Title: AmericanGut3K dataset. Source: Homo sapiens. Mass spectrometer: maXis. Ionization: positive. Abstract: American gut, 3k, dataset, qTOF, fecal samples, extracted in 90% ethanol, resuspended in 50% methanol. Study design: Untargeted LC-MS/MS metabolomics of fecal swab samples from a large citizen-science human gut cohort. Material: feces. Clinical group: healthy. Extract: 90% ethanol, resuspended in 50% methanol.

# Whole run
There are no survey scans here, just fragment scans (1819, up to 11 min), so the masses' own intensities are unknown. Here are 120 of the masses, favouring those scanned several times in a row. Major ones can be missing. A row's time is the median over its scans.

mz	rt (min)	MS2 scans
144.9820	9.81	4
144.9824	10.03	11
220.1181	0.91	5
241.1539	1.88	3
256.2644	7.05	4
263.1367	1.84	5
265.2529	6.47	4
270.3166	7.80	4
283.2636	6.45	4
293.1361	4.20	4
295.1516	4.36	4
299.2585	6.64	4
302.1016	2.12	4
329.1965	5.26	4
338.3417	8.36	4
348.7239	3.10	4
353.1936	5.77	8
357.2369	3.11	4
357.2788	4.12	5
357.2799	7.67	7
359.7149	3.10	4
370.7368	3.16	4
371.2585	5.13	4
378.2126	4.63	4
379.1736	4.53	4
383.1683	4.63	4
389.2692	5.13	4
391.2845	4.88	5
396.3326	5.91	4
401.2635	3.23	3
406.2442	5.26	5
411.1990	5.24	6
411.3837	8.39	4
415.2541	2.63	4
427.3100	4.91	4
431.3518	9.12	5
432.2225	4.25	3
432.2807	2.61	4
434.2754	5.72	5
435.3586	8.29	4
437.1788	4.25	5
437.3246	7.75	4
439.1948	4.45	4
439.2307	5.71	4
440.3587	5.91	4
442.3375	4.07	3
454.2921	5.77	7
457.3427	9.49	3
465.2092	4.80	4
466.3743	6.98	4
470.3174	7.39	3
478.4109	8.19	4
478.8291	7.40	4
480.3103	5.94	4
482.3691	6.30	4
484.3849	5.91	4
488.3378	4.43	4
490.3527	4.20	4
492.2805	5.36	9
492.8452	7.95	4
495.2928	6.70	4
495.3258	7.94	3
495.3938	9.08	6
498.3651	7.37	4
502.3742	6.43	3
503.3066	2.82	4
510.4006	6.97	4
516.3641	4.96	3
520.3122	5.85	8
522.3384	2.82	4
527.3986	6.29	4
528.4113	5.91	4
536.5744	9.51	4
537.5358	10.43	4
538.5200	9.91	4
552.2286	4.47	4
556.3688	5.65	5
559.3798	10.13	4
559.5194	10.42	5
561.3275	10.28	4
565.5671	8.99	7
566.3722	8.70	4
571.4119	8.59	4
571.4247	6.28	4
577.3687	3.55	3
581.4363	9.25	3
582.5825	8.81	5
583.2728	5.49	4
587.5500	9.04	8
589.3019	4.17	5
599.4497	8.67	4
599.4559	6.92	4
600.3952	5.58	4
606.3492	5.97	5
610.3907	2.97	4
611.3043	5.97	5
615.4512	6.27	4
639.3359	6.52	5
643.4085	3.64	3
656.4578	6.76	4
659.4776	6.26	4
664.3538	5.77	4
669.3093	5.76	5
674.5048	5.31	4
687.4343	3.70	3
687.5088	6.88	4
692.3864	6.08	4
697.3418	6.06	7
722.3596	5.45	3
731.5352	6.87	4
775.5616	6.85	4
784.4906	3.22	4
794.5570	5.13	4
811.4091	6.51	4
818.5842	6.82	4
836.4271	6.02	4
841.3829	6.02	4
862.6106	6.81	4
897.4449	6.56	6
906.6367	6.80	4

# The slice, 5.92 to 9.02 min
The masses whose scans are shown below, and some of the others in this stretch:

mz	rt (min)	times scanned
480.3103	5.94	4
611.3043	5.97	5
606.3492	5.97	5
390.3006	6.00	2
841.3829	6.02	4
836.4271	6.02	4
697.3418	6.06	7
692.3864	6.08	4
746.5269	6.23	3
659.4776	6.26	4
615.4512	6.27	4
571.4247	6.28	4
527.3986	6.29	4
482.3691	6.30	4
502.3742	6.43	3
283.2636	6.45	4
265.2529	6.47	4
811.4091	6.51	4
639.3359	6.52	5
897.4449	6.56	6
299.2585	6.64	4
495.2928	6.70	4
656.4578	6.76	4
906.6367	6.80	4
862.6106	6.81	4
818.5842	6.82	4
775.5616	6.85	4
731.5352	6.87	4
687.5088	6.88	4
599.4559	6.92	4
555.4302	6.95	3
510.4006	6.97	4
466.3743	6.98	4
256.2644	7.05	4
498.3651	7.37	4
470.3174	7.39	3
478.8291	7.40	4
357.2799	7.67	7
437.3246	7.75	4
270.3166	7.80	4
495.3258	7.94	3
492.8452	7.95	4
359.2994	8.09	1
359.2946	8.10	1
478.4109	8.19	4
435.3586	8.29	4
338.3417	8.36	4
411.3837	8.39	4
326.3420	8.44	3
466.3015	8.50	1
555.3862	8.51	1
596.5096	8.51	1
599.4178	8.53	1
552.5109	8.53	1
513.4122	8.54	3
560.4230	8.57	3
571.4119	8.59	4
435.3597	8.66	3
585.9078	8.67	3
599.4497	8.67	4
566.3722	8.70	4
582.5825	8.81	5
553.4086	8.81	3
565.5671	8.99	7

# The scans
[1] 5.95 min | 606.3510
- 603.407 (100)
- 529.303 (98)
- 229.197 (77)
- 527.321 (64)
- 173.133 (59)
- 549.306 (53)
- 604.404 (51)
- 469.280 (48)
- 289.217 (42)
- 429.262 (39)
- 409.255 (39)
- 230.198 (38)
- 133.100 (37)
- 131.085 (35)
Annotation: Best ion formula, uncertain: C29H52NO12+. This scan alone may not settle the call.

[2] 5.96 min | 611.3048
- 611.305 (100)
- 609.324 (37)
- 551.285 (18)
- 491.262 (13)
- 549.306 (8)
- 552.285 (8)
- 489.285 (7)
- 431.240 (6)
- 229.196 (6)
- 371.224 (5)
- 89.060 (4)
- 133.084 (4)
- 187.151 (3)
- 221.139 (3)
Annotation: Best ion formula, uncertain: C29H48NaO12+. This scan alone may not settle the call.

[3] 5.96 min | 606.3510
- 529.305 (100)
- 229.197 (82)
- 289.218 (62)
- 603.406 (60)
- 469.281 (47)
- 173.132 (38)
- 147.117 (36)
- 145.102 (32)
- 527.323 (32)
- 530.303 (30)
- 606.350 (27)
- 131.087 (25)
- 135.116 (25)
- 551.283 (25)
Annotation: Best ion formula, uncertain: C29H52NO12+. This scan alone may not settle the call.

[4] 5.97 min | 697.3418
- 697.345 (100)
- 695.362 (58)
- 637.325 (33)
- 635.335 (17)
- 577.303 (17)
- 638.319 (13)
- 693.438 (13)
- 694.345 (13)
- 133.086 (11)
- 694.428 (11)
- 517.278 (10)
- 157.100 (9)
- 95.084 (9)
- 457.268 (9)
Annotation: Precursor loses C6H12O6 to 517.278. By mass alone: 157.100 C12H13+.

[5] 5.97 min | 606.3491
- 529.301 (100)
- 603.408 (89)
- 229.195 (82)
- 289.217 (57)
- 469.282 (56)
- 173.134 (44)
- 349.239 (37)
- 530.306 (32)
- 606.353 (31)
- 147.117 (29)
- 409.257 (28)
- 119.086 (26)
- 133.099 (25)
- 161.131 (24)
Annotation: The ion is C29H52NO12+. This scan alone may not settle the call.
Peaks: 119.086: C9H11+; 147.117: C11H15+; 229.195: C17H25+; 289.217: C19H29O2+; 409.257: C23H37O6+ (C6H15NO6 lost); 469.282: C28H39NO5+•; 529.301: C27H45O10+ (C2H7NO2 lost); 606.353: precursor

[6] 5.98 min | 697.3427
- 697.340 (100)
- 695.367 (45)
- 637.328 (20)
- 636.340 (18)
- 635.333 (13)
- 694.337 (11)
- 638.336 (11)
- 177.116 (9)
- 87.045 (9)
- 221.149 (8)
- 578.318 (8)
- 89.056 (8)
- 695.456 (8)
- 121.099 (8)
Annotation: Best ion formula, uncertain: C33H54NaO14+. This scan alone may not settle the call.

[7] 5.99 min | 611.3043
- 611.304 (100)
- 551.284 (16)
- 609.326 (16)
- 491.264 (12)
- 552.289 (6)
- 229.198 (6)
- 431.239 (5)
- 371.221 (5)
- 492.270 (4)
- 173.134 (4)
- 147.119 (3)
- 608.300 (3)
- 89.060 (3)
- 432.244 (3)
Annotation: Best ion formula, uncertain: C29H48NaO12+. This scan alone may not settle the call.
Peaks: 89.060: C4H9O2+; 371.221: C21H32NaO4+; 431.239: C23H36NaO6+ (C6H12O6 lost); 611.304: precursor

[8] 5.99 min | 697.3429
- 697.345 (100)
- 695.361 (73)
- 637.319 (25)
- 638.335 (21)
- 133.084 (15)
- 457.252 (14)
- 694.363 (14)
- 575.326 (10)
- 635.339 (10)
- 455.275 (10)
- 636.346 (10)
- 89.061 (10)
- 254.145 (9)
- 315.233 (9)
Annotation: Precursor loses C2H4O2 to 637.319.

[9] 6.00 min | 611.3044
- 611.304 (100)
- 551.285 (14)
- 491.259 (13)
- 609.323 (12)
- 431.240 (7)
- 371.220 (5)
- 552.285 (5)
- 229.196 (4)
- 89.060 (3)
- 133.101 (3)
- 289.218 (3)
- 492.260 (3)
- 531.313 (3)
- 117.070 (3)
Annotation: Ion C29H48NaO12+, likely [M+Na]+ of C29H48O12; structure open. This scan alone may not settle the call.
Peaks: 89.060: C4H9O2+; 117.070: C9H9+; 371.220: C21H32NaO4+; 431.240: C23H36NaO6+ (C6H12O6 lost); 491.259: C25H40NaO8+ (C4H8O4 lost); 551.285: C29H43O10+; 611.304: precursor

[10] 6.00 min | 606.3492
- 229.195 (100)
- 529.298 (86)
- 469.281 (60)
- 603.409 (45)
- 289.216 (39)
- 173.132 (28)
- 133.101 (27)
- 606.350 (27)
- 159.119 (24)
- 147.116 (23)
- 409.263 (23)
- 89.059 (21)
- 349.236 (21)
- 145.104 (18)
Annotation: Appears at about the same time as scan 9, and together they fit one molecule, C29H48O12, as [M+Na]+ there and [M+NH4]+ here. That would make the ion C29H52NO12+.
Peaks: 89.059: C4H9O2+; 147.116: C11H15+; 173.132: C13H17+; 229.195: C17H25+; 289.216: C19H29O2+; 349.236: C21H33O4+; 409.263: C26H35NO3+•; 529.298: C27H45O10+ (C2H7NO2 lost); 606.350: precursor

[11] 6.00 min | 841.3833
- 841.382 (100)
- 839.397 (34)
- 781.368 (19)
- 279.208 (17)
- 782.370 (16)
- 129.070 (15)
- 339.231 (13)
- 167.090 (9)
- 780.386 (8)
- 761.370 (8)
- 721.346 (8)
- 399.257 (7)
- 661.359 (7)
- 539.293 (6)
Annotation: Best ion formula, uncertain: C41H54N8NaO10+. This scan alone may not settle the call.
Peaks: 129.070: C10H9+; 841.382: precursor

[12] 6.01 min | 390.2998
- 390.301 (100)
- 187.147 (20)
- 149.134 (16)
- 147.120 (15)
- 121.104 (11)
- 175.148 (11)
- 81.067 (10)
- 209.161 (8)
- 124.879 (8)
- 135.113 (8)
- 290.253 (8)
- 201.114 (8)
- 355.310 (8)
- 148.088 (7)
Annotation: The ion is C24H40NO3+.

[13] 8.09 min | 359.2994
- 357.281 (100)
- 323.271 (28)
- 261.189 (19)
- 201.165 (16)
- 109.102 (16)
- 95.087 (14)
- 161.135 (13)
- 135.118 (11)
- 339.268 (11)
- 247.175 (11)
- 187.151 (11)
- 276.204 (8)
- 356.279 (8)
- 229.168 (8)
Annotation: By mass alone: 109.102 C8H13+.

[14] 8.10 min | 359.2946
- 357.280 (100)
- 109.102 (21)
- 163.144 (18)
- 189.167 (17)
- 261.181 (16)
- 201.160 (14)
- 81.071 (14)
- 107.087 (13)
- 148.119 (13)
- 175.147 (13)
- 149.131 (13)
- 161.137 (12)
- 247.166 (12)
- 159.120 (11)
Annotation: Unassigned.

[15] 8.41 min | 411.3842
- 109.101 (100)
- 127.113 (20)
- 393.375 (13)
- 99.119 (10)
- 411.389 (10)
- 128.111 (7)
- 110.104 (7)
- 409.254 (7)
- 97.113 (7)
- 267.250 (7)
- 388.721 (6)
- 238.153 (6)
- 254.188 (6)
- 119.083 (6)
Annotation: Best ion formula, uncertain: C26H51O3+.
Peaks: 109.101: C8H13+

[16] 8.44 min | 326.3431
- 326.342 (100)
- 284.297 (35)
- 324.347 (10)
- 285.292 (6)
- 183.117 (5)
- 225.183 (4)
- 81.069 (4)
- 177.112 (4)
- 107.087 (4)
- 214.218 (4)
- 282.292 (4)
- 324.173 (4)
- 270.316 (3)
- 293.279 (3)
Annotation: The ion is C21H44NO+. This scan alone may not settle the call.

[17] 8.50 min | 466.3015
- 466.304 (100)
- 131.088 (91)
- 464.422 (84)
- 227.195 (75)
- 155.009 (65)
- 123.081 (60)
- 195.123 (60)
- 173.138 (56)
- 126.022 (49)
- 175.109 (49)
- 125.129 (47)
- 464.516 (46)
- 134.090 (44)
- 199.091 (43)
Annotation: Best ion formula, uncertain: C26H44NO4S+. This scan alone may not settle the call.

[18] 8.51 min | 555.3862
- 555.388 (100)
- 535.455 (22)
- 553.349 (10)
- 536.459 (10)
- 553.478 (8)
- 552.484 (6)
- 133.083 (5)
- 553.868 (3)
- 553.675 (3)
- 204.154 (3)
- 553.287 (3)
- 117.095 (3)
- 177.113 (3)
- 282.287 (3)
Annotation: The ion is C29H56NaO8+. Another ion of the same compound would help confirm this.

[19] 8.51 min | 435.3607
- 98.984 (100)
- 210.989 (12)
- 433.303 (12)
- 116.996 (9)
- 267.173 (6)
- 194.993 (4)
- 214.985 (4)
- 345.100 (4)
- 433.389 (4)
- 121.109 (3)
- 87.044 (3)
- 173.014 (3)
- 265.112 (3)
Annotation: Tentatively Tris(2-ethylhexyl)phosphate, CCCCC(CC)COP(=O)(OCC(CC)CCCC)OCC(CC)CCCC or a related isomer (C24H51O4P, [M+H]+). This scan alone may not settle the call.
Peaks: 98.984: H4O4P+
Structure candidates for C24H51O4P [M+H]+, most likely first: 31% Tris(2-ethylhexyl)phosphate, CCCCC(CC)COP(=O)(OCC(CC)CCCC)OCC(CC)CCCC; 3% trioctyl phosphate, CCCCCCCCOP(=O)(OCCCCCCCC)OCCCCCCCC; 66% other

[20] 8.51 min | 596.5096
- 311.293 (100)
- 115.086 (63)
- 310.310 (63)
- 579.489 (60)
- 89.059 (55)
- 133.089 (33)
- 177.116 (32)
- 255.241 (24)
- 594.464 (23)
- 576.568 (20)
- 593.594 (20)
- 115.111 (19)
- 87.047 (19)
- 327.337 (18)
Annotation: By mass alone: 115.086 C5H11N2O+, 89.059 C4H9O2+. Possible markers: 89.059 (polyethylene glycol unit).

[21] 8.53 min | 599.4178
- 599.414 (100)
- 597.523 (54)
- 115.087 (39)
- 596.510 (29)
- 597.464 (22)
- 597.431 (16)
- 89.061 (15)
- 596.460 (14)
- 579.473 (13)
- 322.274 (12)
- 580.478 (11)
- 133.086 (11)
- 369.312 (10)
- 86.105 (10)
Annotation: Best ion formula, uncertain: C33H59O9+. This scan alone may not settle the call. Some main peaks are unassigned, so the spectrum may be mixed.

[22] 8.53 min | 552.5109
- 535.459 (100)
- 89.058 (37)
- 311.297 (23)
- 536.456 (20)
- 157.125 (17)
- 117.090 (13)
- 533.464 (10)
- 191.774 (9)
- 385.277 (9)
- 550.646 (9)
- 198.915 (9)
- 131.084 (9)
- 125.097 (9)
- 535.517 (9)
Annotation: By mass alone: 125.097 C8H13O+.

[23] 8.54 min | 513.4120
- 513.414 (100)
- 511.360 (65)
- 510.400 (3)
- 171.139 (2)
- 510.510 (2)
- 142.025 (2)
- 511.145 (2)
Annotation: Best ion formula, uncertain: C28H58NaO6+. Another ion of the same compound would help confirm this.

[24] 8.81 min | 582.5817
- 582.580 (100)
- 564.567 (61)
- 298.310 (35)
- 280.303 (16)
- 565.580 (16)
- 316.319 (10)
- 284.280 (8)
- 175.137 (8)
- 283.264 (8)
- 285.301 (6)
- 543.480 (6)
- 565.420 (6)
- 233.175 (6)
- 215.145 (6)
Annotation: Likely the lipid Cer 37:0;O2 (C37H75NO3, [M+H]+).
Peaks: 298.310: C19H40NO+; 316.319: C19H42NO2+; 564.567: C37H74NO2+ (H2O lost); 582.580: precursor

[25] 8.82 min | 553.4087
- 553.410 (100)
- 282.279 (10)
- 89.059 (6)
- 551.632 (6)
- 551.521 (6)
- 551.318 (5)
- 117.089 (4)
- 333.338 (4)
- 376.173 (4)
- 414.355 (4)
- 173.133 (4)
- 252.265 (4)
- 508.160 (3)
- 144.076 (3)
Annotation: Best ion formula, uncertain: C30H58NaO7+. Another ion of the same compound would help confirm this.

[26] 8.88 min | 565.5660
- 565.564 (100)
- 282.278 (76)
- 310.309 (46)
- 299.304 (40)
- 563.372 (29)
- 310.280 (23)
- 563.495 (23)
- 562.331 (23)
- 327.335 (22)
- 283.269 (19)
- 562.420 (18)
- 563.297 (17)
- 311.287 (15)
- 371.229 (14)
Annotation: Best ion formula, uncertain: C36H73N2O2+.

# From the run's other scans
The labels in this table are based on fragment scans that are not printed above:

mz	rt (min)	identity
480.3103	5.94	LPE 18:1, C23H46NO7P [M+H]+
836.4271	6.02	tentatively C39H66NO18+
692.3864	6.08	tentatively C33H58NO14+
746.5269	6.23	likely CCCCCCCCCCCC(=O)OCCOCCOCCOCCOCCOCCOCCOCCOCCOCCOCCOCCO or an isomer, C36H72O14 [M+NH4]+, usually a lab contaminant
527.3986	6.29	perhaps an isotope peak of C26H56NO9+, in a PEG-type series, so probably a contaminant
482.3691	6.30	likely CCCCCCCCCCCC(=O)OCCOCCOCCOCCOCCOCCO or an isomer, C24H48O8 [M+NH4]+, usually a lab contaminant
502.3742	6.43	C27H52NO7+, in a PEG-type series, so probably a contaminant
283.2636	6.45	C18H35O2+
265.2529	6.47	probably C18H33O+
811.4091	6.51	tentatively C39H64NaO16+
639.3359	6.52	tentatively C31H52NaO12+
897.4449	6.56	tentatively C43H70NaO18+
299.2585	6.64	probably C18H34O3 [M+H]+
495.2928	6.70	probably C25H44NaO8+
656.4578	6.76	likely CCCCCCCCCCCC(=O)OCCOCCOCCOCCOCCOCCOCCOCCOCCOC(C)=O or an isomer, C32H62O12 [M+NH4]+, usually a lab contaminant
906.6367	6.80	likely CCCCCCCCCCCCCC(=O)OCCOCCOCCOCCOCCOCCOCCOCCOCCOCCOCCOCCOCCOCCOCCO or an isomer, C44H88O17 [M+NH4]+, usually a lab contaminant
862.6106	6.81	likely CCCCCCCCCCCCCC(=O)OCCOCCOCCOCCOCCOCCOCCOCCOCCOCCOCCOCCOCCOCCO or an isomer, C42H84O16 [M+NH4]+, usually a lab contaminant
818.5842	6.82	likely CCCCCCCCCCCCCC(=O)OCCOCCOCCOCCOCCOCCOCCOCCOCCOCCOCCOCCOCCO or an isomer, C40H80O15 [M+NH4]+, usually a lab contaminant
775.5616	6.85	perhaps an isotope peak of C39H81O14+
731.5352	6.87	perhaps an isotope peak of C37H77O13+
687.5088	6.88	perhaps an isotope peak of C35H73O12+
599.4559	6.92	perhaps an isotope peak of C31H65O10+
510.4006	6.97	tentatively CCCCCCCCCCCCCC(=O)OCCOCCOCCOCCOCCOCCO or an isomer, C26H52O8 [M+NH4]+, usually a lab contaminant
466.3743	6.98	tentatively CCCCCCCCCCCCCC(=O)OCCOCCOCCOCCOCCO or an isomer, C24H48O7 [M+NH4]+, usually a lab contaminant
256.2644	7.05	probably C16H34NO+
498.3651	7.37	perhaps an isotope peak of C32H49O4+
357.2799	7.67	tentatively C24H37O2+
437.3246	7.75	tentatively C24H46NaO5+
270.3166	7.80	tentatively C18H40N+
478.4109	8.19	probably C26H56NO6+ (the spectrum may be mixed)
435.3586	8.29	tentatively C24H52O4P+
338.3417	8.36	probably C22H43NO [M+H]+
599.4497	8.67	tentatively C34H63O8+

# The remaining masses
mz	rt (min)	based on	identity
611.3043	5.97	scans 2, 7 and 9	probably C29H48O12 [M+Na]+
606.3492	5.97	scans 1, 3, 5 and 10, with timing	probably [M+NH4]+ of the molecule that gives 611.3043 (C29H48O12)
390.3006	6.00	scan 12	probably C24H40NO3+
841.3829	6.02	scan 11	tentatively C41H54N8NaO10+
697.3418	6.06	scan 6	tentatively C33H54NaO14+
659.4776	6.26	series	probably a PEG-type polymer or detergent, in a series with steps of C2H4O
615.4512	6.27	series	probably a PEG-type polymer or detergent, in a series with steps of C2H4O
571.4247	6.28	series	probably a PEG-type polymer or detergent, in a series with steps of C2H4O
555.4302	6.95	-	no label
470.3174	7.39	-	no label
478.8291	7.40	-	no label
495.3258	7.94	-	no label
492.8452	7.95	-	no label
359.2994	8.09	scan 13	no label
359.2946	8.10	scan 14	no label
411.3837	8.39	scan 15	tentatively C26H51O3+
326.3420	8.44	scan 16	probably C21H44NO+
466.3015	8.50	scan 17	tentatively C26H44NO4S+
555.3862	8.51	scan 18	probably C29H56NaO8+
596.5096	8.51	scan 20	no label
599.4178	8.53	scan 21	tentatively C33H59O9+ (the spectrum may be mixed)
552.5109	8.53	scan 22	no label
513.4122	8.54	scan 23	tentatively C28H58NaO6+
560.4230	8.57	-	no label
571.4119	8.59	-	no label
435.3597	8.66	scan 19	tentatively Tris(2-ethylhexyl)phosphate or an isomer, C24H51O4P [M+H]+, usually a lab contaminant
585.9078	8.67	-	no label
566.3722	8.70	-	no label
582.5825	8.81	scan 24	likely Cer 37:0;O2, C37H75NO3 [M+H]+
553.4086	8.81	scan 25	tentatively C30H58NaO7+
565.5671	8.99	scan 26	tentatively C36H73N2O2+

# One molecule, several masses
- At 5.97 min, 2 masses probably come from one molecule, C29H48O12: 611.3043 [M+Na]+ and 606.3492 [M+NH4]+.